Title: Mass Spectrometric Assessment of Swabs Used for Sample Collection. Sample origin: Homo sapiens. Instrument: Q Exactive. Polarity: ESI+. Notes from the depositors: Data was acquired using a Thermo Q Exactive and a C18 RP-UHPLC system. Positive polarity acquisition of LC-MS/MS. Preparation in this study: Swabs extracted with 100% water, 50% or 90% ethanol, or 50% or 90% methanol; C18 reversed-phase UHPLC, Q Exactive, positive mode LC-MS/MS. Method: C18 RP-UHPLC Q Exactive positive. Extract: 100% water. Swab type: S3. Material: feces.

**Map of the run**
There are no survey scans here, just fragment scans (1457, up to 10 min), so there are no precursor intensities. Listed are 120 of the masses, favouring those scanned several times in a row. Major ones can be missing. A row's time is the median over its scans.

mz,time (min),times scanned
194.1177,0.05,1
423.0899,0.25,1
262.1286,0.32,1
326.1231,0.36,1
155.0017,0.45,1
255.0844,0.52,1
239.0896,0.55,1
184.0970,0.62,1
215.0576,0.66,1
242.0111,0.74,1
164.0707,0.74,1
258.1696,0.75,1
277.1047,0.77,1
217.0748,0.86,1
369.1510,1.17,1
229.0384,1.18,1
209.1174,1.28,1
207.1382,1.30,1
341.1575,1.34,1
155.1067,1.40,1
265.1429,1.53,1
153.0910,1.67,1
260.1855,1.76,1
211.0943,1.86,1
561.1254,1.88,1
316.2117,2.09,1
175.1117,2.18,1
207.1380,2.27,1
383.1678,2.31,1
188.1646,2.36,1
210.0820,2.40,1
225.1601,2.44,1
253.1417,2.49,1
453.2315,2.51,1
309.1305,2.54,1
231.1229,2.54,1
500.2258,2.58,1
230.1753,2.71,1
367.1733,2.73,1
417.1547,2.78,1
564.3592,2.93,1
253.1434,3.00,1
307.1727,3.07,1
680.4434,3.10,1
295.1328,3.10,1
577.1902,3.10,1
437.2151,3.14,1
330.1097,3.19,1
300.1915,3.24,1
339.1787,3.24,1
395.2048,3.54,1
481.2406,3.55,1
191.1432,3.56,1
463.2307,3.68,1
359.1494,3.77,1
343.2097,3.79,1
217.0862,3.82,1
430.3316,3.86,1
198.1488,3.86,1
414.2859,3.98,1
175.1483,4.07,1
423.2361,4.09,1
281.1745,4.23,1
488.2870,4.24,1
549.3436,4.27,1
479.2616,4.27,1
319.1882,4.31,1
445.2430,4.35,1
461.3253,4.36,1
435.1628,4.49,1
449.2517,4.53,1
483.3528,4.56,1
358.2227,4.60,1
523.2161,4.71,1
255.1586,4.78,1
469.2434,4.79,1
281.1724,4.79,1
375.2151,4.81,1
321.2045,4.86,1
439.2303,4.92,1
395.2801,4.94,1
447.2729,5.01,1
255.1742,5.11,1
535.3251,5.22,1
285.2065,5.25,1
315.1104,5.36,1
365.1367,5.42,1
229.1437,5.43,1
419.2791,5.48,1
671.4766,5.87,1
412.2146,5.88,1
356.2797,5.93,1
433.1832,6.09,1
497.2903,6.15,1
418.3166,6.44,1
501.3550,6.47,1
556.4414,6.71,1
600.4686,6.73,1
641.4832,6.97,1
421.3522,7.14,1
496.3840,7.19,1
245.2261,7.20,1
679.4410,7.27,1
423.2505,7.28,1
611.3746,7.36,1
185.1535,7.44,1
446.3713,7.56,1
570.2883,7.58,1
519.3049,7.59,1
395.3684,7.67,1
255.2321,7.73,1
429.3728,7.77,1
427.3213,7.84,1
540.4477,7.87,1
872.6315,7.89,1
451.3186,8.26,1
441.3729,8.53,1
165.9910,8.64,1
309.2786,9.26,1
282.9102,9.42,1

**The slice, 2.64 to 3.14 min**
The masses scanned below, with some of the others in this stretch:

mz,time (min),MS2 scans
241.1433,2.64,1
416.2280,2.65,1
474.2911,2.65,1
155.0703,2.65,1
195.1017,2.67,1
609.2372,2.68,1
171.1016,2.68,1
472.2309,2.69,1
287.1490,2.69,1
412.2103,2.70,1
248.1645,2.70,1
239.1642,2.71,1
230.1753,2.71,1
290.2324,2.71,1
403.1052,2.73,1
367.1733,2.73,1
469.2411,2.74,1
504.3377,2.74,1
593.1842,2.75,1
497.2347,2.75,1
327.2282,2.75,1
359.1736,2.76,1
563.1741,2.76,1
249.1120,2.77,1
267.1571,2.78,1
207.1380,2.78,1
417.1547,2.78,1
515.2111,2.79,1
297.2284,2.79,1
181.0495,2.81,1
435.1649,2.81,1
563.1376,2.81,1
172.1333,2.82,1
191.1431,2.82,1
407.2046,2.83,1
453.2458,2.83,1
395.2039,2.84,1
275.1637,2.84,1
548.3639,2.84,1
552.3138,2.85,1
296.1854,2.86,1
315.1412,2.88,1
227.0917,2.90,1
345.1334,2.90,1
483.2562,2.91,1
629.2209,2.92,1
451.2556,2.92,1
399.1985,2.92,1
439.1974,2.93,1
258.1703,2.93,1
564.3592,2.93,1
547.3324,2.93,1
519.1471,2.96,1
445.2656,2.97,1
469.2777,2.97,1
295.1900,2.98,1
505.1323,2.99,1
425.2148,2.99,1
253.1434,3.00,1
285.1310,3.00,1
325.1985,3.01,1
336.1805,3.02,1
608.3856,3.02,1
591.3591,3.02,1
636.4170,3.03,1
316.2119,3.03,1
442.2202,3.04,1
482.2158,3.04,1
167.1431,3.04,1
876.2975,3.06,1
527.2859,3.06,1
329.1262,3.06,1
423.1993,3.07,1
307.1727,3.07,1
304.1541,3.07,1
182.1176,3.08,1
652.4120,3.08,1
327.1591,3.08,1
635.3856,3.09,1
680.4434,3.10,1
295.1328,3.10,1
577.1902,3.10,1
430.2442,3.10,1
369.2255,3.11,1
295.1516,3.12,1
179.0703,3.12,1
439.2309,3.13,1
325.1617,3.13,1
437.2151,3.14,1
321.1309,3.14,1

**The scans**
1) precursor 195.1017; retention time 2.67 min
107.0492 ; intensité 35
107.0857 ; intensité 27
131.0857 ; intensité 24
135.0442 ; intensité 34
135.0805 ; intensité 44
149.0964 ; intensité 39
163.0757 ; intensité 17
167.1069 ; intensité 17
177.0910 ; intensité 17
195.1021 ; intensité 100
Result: Composition C11H15O3+; not identified further. (p = 1.00).
Annotated peaks: 195.1021 = C11H15O3+ (precursor) | 177.0910 = C11H13O2+ (H2O lost) | 167.1069 = C10H15O2+ (CO lost) | 163.0757 = C10H11O2+ (CH4O lost) | 149.0964 = C10H13O+ (CH2O2 lost) | 135.0805 = C9H11O+ (C2H4O2 lost) | 135.0442 = C8H7O2+ (C3H8O lost) | 131.0857 = C10H11+ (CH2O2 + H2O lost) | 107.0857 = C8H11+ (C3H4O3 lost) | 107.0492 = C7H7O+ (C4H8O2 lost)

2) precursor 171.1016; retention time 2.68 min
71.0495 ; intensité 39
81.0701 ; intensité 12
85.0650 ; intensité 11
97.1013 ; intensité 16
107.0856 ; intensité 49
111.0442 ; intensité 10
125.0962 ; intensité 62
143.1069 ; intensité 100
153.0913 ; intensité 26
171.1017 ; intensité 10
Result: Composition C9H15O3+; not identified further. (p = 1.00).
Annotated peaks: 171.1017 = C9H15O3+ (precursor) | 153.0913 = C9H13O2+ (H2O lost) | 143.1069 = C8H15O2+ (CO lost) | 125.0962 = C8H13O+ (CH2O2 lost) | 111.0442 = C6H7O2+ (C3H8O lost) | 107.0856 = C8H11+ (CH2O2 + H2O lost) | 97.1013 = C7H13+ (C2H2O3 lost) | 85.0650 = C5H9O+ (C4H6O2 lost) | 81.0701 = C6H9+ (C3H6O3 lost) | 71.0495 = C4H7O+ (C5H8O2 lost)

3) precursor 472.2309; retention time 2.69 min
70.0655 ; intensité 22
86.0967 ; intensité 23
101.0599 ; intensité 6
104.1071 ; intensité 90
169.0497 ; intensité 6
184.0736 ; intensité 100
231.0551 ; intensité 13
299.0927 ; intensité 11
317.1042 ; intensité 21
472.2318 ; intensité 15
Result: Small ions: 169.0497 C8H9O4+, 104.1071 C5H14NO+, 101.0599 C5H9O2+, 86.0967 C5H12N+, 70.0655 C4H8N+. No confident formula. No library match.

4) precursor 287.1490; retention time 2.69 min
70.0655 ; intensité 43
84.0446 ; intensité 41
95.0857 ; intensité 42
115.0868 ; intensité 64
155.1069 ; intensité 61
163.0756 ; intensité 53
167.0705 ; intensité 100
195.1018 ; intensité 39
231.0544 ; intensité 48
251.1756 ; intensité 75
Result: Losses from the precursor: C5H8O4 to 155.1069. Small ions: 155.1069 C9H15O2+, 115.0868 C5H11N2O+, 95.0857 C7H11+, 84.0446 C4H6NO+, 70.0655 C4H8N+. No confident formula. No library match.

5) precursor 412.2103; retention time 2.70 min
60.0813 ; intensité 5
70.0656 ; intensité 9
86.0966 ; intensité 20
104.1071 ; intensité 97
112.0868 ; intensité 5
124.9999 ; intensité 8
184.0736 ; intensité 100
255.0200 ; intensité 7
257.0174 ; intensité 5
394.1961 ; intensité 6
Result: Tentatively the lipid LPC 9:1;O (C17H34NO8P, [M+H]+). (p = 0.75).
Annotated peaks: 184.0736 = C5H15NO4P+ | 124.9999 = C2H6O4P+ | 104.1071 = C5H14NO+ | 86.0966 = C5H12N+ | 70.0656 = C4H8N+ | 60.0813 = C3H10N+

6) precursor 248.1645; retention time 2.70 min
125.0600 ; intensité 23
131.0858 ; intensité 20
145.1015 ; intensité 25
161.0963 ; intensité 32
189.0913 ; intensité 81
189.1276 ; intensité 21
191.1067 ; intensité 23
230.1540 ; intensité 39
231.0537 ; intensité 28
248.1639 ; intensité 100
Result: Composition C15H22NO2+; not identified further. (p = 1.00).
Annotated peaks: 248.1639 = C15H22NO2+ (precursor) | 230.1540 = C15H20NO+ (H2O lost) | 191.1067 = C12H15O2+ (C3H7N lost) | 189.1276 = C13H17O+ (C2H5NO lost) | 189.0913 = C12H13O2+ (C3H9N lost) | 161.0963 = C11H13O+ (C4H9NO lost) | 145.1015 = C11H13+ (C4H9NO2 lost) | 131.0858 = C10H11+ (C5H11NO2 lost) | 125.0600 = C7H9O2+ (C8H13N lost)

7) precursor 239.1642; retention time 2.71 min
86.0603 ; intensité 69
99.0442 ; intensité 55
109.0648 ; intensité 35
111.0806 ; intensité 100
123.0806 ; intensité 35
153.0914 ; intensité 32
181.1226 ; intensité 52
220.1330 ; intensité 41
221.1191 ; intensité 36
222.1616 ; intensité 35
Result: Small ions: 153.0914 C9H13O2+, 123.0806 C8H11O+, 111.0806 C7H11O+, 109.0648 C7H9O+, 99.0442 C5H7O2+. No confident formula. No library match.

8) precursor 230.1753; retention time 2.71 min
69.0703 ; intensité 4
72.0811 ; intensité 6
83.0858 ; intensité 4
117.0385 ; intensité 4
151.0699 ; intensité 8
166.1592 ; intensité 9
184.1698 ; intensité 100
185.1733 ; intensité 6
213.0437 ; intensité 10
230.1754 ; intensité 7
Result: Ion C12H24NO3+, likely [M+H]+ of C12H23NO3; structure open. (p = 0.92). Class: Carboxylic acids and derivatives.
Annotated peaks: 230.1754 = C12H24NO3+ (precursor) | 184.1698 = C11H22NO+ (CH2O2 lost) | 166.1592 = C11H20N+ (CH2O2 + H2O lost) | 72.0811 = C4H10N+ (C8H14O3 lost)

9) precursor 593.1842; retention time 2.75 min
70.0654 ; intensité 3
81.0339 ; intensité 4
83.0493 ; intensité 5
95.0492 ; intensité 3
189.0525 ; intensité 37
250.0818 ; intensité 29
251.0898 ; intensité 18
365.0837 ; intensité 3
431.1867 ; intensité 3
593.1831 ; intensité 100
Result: Ion C26H34NaO14+, likely [M+Na]+ of C26H34O14; structure open. (p = 0.96).
Candidates for C26H34O14 [M+Na]+, with the chance of each: COc1cc(C(=O)OCC2OC(Oc3c(OC)cc(CC(O)CO)cc3OC)C(O)C(O)C2O)cc(OC)c1O (in silico) 0.16 | other 0.84
Annotated peaks: 593.1831 = C26H34NaO14+ (precursor) | 365.0837 = C15H18NaO9+ | 251.0898 = C11H16NaO5+ | 250.0818 = C11H15NaO5+• | 189.0525 = C9H10NaO3+ | 95.0492 = C6H7O+ | 83.0493 = C5H7O+ | 81.0339 = C5H5O+

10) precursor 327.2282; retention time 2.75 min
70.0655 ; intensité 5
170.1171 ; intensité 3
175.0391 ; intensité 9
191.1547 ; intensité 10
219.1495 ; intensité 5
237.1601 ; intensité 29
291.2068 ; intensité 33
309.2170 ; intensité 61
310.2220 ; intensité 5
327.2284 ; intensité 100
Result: Best ion formula, uncertain: C17H31N2O4+. (p = 0.70).
Annotated peaks: 327.2284 = C17H31N2O4+ (precursor) | 309.2170 = C17H29N2O3+ (H2O lost) | 291.2068 = C17H27N2O2+ (2 H2O lost) | 237.1601 = C13H21N2O2+ (C4H10O2 lost) | 191.1547 = C12H19N2+ (C5H12O4 lost) | 175.0391 = C10H7O3+ | 170.1171 = C9H16NO2+ (C8H15NO2 lost) | 70.0655 = C4H8N+

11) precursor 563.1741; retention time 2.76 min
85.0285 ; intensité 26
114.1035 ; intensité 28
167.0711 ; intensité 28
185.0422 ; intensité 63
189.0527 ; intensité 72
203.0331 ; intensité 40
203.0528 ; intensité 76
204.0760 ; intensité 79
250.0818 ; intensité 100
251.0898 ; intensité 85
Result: Small ions: 167.0711 C9H11O3+, 85.0285 C4H5O2+. No confident formula. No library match.

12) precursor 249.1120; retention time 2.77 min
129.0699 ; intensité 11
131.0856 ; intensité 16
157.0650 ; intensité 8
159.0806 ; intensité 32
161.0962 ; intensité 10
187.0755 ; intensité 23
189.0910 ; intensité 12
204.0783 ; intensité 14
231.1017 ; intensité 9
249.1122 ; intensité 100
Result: Composition C14H17O4+; not identified further. (p = 1.00).
Annotated peaks: 249.1122 = C14H17O4+ (precursor) | 231.1017 = C14H15O3+ (H2O lost) | 204.0783 = C12H12O3+• | 189.0910 = C12H13O2+ (C2H4O2 lost) | 187.0755 = C12H11O2+ (C2H6O2 lost) | 161.0962 = C11H13O+ (C3H4O3 lost) | 159.0806 = C11H11O+ (C3H6O3 lost) | 157.0650 = C11H9O+ (C3H8O3 lost) | 131.0856 = C10H11+ (C4H6O4 lost) | 129.0699 = C10H9+ (C4H8O4 lost)

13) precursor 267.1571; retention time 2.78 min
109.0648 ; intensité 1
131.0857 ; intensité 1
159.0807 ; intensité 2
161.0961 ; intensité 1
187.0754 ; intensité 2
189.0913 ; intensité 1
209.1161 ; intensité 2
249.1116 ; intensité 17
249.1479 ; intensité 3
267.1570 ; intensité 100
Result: Composition C13H24NaO4+; not identified further. Another ion of the same compound would help confirm this.

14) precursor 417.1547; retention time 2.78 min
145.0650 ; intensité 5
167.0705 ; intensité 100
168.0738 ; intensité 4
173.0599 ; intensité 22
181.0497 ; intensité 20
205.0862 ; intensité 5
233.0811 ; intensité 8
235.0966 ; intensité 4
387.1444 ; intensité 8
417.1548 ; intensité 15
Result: Composition C22H25O8+; not identified further. (p = 0.99). Class: Furanoid lignans.
Candidates for C22H26O9 [M+H-H2O]+, with the chance of each: Ciwujiatone, COc1cc(C(=O)C2COC(c3cc(OC)c(O)c(OC)c3)C2CO)cc(OC)c1O 0.21 | other 0.79
Annotated peaks: 417.1548 = C22H25O8+ (precursor) | 387.1444 = C21H23O7+ (CH2O lost) | 235.0966 = C13H15O4+ (C9H10O4 lost) | 233.0811 = C13H13O4+ (C9H12O4 lost) | 205.0862 = C12H13O3+ | 181.0497 = C9H9O4+ | 173.0599 = C11H9O2+ | 167.0705 = C9H11O3+ | 145.0650 = C10H9O+

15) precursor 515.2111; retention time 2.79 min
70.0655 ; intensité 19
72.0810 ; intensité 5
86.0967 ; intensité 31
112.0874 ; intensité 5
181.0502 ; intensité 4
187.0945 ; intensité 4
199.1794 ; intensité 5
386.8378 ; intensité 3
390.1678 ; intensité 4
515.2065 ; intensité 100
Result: Small ions: 112.0874 C5H10N3+, 86.0967 C5H12N+, 72.0810 C4H10N+, 70.0655 C4H8N+. No confident formula. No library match.

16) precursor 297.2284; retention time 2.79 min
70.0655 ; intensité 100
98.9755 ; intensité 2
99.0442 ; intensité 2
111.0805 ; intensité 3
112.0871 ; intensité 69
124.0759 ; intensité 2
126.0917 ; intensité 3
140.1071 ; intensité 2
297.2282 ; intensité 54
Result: Small ions: 112.0871 C5H10N3+, 70.0655 C4H8N+. Tentative formulas, best first: C15H29N4O2+, score 0.34. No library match.

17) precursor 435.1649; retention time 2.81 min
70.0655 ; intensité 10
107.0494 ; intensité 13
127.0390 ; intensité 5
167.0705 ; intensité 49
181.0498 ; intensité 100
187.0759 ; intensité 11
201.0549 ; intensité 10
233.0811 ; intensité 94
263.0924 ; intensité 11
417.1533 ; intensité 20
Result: Ion C22H27O9+, likely [M+H]+ of C22H26O9; structure open. (p = 0.95). Class: Furanoid lignans.
Candidates for C22H26O9 [M+H]+, with the chance of each: Ciwujiatone, COc1cc(C(=O)C2COC(c3cc(OC)c(O)c(OC)c3)C2CO)cc(OC)c1O 0.45 | COc1cc(C2OCC3C2COC3(O)c2cc(OC)c(O)c(OC)c2)cc(OC)c1O (in silico) 0.03 | other 0.52
Annotated peaks: 417.1533 = C22H25O8+ (H2O lost) | 263.0924 = C14H15O5+ (C8H12O4 lost) | 233.0811 = C13H13O4+ | 201.0549 = C12H9O3+ | 187.0759 = C12H11O2+ | 181.0498 = C9H9O4+ | 167.0705 = C9H11O3+ | 127.0390 = C6H7O3+ | 107.0494 = C7H7O+

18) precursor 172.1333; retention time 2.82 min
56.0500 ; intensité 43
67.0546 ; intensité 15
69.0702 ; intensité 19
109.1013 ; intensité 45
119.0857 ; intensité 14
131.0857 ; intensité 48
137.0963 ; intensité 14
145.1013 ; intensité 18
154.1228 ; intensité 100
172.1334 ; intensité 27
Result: Ion C9H18NO2+, likely [M+H]+ of C9H17NO2; structure open. (p = 0.74).
Annotated peaks: 172.1334 = C9H18NO2+ (precursor) | 154.1228 = C9H16NO+ (H2O lost) | 137.0963 = C9H13O+ (H2O + NH3 lost) | 119.0857 = C9H11+ (2 H2O + NH3 lost) | 109.1013 = C8H13+ (CH5NO2 lost) | 69.0702 = C5H9+ (C4H9NO2 lost) | 67.0546 = C5H7+ (C4H11NO2 lost) | 56.0500 = C3H6N+ (C6H12O2 lost)

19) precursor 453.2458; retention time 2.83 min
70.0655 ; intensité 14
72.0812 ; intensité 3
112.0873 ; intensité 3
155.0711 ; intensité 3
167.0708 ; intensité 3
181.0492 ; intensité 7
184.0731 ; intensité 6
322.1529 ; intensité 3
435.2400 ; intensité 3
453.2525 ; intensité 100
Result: Small ions: 167.0708 C9H11O3+, 155.0711 C8H11O3+, 112.0873 C5H10N3+, 72.0812 C4H10N+, 70.0655 C4H8N+. Tentative formulas, best first: C20H33N6O6+, score 0.14. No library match.

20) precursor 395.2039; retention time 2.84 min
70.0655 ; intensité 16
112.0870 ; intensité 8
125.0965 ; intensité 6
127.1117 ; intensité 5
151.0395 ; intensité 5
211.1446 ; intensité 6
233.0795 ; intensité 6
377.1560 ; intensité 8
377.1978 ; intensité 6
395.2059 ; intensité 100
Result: Small ions: 127.1117 C8H15O+, 125.0965 C8H13O+, 112.0870 C5H10N3+, 70.0655 C4H8N+. No confident formula. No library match.

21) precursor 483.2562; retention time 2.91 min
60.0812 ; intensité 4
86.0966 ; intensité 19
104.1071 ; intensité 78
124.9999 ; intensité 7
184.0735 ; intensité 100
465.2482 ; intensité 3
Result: Small ions: 104.1071 C5H14NO+, 86.0966 C5H12N+. No confident formula. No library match.

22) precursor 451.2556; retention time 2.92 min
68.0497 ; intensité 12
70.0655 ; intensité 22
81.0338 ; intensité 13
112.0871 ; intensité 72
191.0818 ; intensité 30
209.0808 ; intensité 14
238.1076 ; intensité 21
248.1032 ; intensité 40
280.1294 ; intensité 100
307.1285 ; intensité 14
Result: Small ions: 112.0871 C5H10N3+, 81.0338 C5H5O+, 70.0655 C4H8N+, 68.0497 C4H6N+. Tentative formulas, best first: C22H35N4O6+, score 0.22. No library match.

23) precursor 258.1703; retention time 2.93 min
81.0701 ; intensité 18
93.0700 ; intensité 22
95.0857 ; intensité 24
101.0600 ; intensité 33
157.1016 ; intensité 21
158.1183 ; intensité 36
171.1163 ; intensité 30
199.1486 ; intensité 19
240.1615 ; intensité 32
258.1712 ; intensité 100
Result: Best ion formula, uncertain: C13H24NO4+. (p = 0.72).
Annotated peaks: 258.1712 = C13H24NO4+ (precursor) | 158.1183 = C8H16NO2+ (C5H8O2 lost) | 157.1016 = C12H13+ | 101.0600 = C5H9O2+ (C8H15NO2 lost) | 95.0857 = C7H11+ (C6H13NO4 lost) | 93.0700 = C7H9+ (C6H15NO4 lost) | 81.0701 = C6H9+ (C7H15NO4 lost)

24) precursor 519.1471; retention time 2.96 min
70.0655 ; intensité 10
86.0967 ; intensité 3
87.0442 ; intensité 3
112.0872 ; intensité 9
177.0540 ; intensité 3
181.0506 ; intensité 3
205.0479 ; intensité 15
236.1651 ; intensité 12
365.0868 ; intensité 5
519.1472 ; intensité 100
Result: Small ions: 112.0872 C5H10N3+, 87.0442 C4H7O2+, 86.0967 C5H12N+, 70.0655 C4H8N+. No confident formula. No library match.

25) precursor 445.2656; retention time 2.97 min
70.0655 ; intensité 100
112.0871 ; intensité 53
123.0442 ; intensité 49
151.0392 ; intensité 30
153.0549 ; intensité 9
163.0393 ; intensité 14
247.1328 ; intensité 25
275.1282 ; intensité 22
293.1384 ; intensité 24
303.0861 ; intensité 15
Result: Small ions: 153.0549 C8H9O3+, 123.0442 C7H7O2+, 112.0871 C5H10N3+, 70.0655 C4H8N+. No confident formula. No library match.

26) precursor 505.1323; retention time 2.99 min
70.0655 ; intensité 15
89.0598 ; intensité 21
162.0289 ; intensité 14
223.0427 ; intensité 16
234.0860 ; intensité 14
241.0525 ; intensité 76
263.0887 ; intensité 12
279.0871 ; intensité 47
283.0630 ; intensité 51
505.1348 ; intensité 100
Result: Small ions: 89.0598 C4H9O2+, 70.0655 C4H8N+. No confident formula. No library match.

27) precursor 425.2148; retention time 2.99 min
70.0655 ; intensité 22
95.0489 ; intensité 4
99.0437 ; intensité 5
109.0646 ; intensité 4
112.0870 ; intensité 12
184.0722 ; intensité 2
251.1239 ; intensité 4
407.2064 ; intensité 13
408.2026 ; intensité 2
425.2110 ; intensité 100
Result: Small ions: 112.0870 C5H10N3+, 109.0646 C7H9O+, 95.0489 C6H7O+, 70.0655 C4H8N+. No confident formula. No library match.

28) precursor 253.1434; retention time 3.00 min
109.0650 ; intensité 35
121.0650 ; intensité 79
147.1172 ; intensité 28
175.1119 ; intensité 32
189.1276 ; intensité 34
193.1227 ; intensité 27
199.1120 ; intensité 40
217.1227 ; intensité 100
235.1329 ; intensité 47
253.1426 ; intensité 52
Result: Losses from the precursor: H2O to 235.1329, 2 H2O to 217.1227, 3 H2O to 199.1120, CH2O2 + H2O to 189.1276. Small ions: 147.1172 C11H15+, 121.0650 C8H9O+, 109.0650 C7H9O+. No confident formula. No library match.

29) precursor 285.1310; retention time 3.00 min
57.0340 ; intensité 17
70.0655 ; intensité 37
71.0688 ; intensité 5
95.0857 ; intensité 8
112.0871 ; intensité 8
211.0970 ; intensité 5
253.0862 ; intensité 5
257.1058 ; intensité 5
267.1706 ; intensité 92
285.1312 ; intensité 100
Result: Small ions: 112.0871 C5H10N3+, 95.0857 C7H11+, 70.0655 C4H8N+, 57.0340 C3H5O+. No confident formula. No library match.

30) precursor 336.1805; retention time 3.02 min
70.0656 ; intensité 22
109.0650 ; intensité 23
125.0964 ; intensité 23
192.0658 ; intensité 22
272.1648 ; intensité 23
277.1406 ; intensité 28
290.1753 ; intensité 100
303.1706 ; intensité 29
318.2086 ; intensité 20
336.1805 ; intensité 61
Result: Ion C18H26NO5+, likely [M+H]+ of C18H25NO5; structure open. (p = 0.84).
Annotated peaks: 336.1805 = C18H26NO5+ (precursor) | 290.1753 = C17H24NO3+ (CH2O2 lost) | 272.1648 = C17H22NO2+ (CH2O2 + H2O lost) | 192.0658 = C10H10NO3+ (C8H16O2 lost) | 125.0964 = C8H13O+ | 109.0650 = C7H9O+ | 70.0656 = C4H8N+

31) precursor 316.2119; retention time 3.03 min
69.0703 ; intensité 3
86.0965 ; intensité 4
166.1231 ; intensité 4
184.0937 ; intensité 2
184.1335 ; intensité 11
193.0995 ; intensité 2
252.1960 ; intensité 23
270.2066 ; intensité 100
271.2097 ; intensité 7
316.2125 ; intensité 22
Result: Ion C16H30NO5+, likely [M+H]+ of C16H29NO5; structure open. (p = 0.91). Class: Carboxylic acids and derivatives.
Annotated peaks: 316.2125 = C16H30NO5+ (precursor) | 270.2066 = C15H28NO3+ (CH2O2 lost) | 252.1960 = C15H26NO2+ (CH2O2 + H2O lost) | 184.1335 = C10H18NO2+ (C6H12O3 lost)

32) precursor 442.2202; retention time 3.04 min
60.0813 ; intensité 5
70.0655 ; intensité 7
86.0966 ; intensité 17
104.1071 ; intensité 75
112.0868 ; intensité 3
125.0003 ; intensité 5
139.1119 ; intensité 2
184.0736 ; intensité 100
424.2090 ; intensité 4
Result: Ion C18H37NO9P+, likely [M+H]+ of C18H36NO9P; structure open. (p = 0.91). Class: Glycerophospholipids.
Annotated peaks: 424.2090 = C18H35NO8P+ (H2O lost) | 184.0736 = C5H15NO4P+ | 125.0003 = C2H6O4P+ | 104.1071 = C5H14NO+ | 86.0966 = C5H12N+ | 70.0655 = C4H8N+ | 60.0813 = C3H10N+

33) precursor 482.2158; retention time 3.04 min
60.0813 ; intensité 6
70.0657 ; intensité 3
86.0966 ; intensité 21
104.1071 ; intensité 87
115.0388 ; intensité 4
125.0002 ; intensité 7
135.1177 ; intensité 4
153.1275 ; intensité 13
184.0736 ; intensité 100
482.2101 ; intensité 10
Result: Best ion formula, uncertain: C20H37NO10P+. (p = 0.70).
Annotated peaks: 482.2101 = C20H37NO10P+ (precursor) | 184.0736 = C5H15NO4P+ | 153.1275 = C10H17O+ | 125.0002 = C2H6O4P+ | 115.0388 = C5H7O3+ | 104.1071 = C5H14NO+ | 86.0966 = C5H12N+ | 60.0813 = C3H10N+

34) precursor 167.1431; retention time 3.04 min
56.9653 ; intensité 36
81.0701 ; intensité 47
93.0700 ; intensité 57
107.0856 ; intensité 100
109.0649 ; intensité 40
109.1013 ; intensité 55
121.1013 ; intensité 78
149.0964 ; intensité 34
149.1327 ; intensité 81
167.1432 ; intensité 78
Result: Composition C11H19O+; not identified further. (p = 1.00).
Annotated peaks: 167.1432 = C11H19O+ (precursor) | 149.1327 = C11H17+ (H2O lost) | 121.1013 = C9H13+ (C2H6O lost) | 109.1013 = C8H13+ (C3H6O lost) | 109.0649 = C7H9O+ (C4H10 lost) | 107.0856 = C8H11+ (C3H8O lost) | 93.0700 = C7H9+ (C4H10O lost) | 81.0701 = C6H9+ (C5H10O lost)

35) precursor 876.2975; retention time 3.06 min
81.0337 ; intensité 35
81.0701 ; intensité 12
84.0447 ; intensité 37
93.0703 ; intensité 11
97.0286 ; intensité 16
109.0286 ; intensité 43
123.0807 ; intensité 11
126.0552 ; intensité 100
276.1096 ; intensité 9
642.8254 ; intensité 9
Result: Small ions: 126.0552 C6H8NO2+, 123.0807 C8H11O+, 109.0286 C6H5O2+, 97.0286 C5H5O2+, 93.0703 C7H9+, 84.0447 C4H6NO+, 81.0701 C6H9+, 81.0337 C5H5O+. No confident formula. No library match.

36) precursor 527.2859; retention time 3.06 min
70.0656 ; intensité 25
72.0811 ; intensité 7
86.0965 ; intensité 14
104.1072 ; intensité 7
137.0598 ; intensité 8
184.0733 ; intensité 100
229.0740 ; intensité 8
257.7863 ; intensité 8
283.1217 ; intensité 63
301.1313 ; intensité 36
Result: Small ions: 104.1072 C5H14NO+, 86.0965 C5H12N+, 72.0811 C4H10N+, 70.0656 C4H8N+. Tentative formulas, best first: C28H39N4O6+, score 0.12. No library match.

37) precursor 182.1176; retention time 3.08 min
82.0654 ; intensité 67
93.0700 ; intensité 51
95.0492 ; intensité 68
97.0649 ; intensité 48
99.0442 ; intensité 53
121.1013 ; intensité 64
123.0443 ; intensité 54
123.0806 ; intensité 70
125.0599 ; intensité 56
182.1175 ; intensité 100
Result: Composition C10H16NO2+; not identified further. (p = 0.99).
Annotated peaks: 182.1175 = C10H16NO2+ (precursor) | 125.0599 = C7H9O2+ (C3H7N lost) | 123.0806 = C8H11O+ (C2H5NO lost) | 123.0443 = C7H7O2+ (C3H9N lost) | 121.1013 = C9H13+ (CH3NO2 lost) | 99.0442 = C5H7O2+ (C5H9N lost) | 97.0649 = C6H9O+ (C4H7NO lost) | 95.0492 = C6H7O+ (C4H9NO lost) | 93.0700 = C7H9+ (C3H7NO2 lost) | 82.0654 = C5H8N+ (C5H8O2 lost)

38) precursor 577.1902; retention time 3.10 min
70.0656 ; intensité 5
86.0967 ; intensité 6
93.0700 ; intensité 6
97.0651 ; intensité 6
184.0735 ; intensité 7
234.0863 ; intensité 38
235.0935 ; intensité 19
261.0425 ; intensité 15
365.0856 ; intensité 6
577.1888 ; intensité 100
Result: Small ions: 97.0651 C6H9O+, 93.0700 C7H9+, 86.0967 C5H12N+, 70.0656 C4H8N+. No confident formula. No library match.

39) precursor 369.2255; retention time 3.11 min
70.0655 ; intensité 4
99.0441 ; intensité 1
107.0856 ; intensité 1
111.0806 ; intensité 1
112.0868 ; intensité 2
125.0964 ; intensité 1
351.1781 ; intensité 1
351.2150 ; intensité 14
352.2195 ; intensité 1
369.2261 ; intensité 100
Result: Losses from the precursor: H2O to 351.2150. Small ions: 125.0964 C8H13O+, 112.0868 C5H10N3+, 111.0806 C7H11O+, 107.0856 C8H11+, 99.0441 C5H7O2+, 70.0655 C4H8N+. Tentative formulas, best first: C16H29N6O4+, score 0.41. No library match.

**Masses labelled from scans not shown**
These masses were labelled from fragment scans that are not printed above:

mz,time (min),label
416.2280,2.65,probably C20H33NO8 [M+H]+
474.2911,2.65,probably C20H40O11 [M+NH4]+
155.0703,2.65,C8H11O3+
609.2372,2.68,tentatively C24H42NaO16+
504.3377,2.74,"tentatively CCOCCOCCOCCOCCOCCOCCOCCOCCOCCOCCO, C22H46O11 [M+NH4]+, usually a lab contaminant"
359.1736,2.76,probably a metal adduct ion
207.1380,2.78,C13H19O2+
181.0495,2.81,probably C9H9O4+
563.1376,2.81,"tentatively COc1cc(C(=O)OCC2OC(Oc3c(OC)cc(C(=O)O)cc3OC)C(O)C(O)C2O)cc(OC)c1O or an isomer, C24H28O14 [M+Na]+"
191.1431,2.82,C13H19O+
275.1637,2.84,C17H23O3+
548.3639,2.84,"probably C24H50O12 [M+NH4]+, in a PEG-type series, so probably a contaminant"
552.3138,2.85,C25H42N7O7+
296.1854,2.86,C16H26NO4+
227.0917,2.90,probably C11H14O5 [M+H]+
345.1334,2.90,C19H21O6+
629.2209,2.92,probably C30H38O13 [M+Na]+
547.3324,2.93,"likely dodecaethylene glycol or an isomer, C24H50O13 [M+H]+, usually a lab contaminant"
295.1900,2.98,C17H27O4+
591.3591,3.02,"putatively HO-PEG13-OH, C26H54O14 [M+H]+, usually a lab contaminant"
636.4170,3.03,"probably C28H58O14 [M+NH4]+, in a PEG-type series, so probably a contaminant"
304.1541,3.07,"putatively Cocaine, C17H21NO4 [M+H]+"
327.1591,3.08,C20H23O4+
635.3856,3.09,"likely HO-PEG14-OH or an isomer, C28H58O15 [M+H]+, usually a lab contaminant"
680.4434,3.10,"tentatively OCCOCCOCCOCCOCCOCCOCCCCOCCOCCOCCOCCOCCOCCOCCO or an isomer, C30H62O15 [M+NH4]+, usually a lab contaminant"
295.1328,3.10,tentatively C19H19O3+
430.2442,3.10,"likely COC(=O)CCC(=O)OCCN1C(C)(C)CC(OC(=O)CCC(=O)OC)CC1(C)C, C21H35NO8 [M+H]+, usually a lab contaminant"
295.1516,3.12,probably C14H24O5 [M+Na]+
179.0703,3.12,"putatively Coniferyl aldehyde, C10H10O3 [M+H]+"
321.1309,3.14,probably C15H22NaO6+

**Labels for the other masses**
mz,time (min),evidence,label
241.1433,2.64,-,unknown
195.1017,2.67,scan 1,C11H15O3+
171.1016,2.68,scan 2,C9H15O3+
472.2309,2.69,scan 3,unknown
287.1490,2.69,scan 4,unknown
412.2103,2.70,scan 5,"tentatively LPC 9:1;O, C17H34NO8P [M+H]+"
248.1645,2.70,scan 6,C15H22NO2+
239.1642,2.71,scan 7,unknown
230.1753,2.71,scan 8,probably C12H23NO3 [M+H]+
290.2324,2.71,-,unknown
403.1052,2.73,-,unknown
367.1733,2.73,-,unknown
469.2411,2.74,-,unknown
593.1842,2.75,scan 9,probably C26H34O14 [M+Na]+
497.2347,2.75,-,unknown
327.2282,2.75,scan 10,tentatively C17H31N2O4+
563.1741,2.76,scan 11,unknown
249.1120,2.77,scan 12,C14H17O4+
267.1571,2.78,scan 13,probably C13H24NaO4+
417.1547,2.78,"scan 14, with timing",probably [M+H-H2O]+ of the molecule that gives 435.1649 (C22H26O9)
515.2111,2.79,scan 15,unknown
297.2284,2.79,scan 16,unknown
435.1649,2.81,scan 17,probably C22H26O9 [M+H]+
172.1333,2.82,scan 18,probably C9H17NO2 [M+H]+
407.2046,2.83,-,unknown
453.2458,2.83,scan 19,unknown
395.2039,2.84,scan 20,unknown
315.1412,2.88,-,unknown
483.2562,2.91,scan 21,unknown
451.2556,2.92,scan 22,unknown
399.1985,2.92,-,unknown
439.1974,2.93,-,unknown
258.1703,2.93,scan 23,tentatively C13H24NO4+
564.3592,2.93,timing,"probably [M+NH4]+ of the molecule that gives 547.3324 (likely dodecaethylene glycol or an isomer), usually a lab contaminant"
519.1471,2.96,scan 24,unknown
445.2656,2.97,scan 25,unknown
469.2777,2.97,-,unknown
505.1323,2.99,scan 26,unknown
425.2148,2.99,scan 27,unknown
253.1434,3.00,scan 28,unknown
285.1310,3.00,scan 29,unknown
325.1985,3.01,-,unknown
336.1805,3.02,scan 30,probably C18H25NO5 [M+H]+
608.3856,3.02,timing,"probably [M+NH4]+ of the molecule that gives 591.3591 (putatively HO-PEG13-OH), usually a lab contaminant"
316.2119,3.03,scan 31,probably C16H29NO5 [M+H]+
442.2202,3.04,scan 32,probably C18H36NO9P [M+H]+
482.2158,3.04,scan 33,tentatively C20H37NO10P+
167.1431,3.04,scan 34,C11H19O+
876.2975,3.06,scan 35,unknown
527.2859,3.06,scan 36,unknown
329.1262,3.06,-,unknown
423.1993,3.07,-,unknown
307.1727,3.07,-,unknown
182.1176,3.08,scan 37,C10H16NO2+
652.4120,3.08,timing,"probably [M+NH4]+ of the molecule that gives 635.3856 (likely HO-PEG14-OH or an isomer), usually a lab contaminant"
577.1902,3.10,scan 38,unknown
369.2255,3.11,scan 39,unknown
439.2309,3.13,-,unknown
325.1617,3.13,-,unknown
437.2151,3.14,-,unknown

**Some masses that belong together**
- At 2.81 min, 2 masses probably come from one molecule, C22H26O9: 435.1649 [M+H]+ and 417.1547 [M+H-H2O]+.
- At 2.93 min, 2 masses probably come from one molecule, likely dodecaethylene glycol or an isomer (C24H50O13), usually a lab contaminant: 547.3324 [M+H]+ and 564.3592 [M+NH4]+.
- At 3.02 min, 2 masses probably come from one molecule, putatively HO-PEG13-OH (C26H54O14), usually a lab contaminant: 591.3591 [M+H]+ and 608.3856 [M+NH4]+.
- At 3.09 min, 2 masses probably come from one molecule, likely HO-PEG14-OH or an isomer (C28H58O15), usually a lab contaminant: 635.3856 [M+H]+ and 652.4120 [M+NH4]+.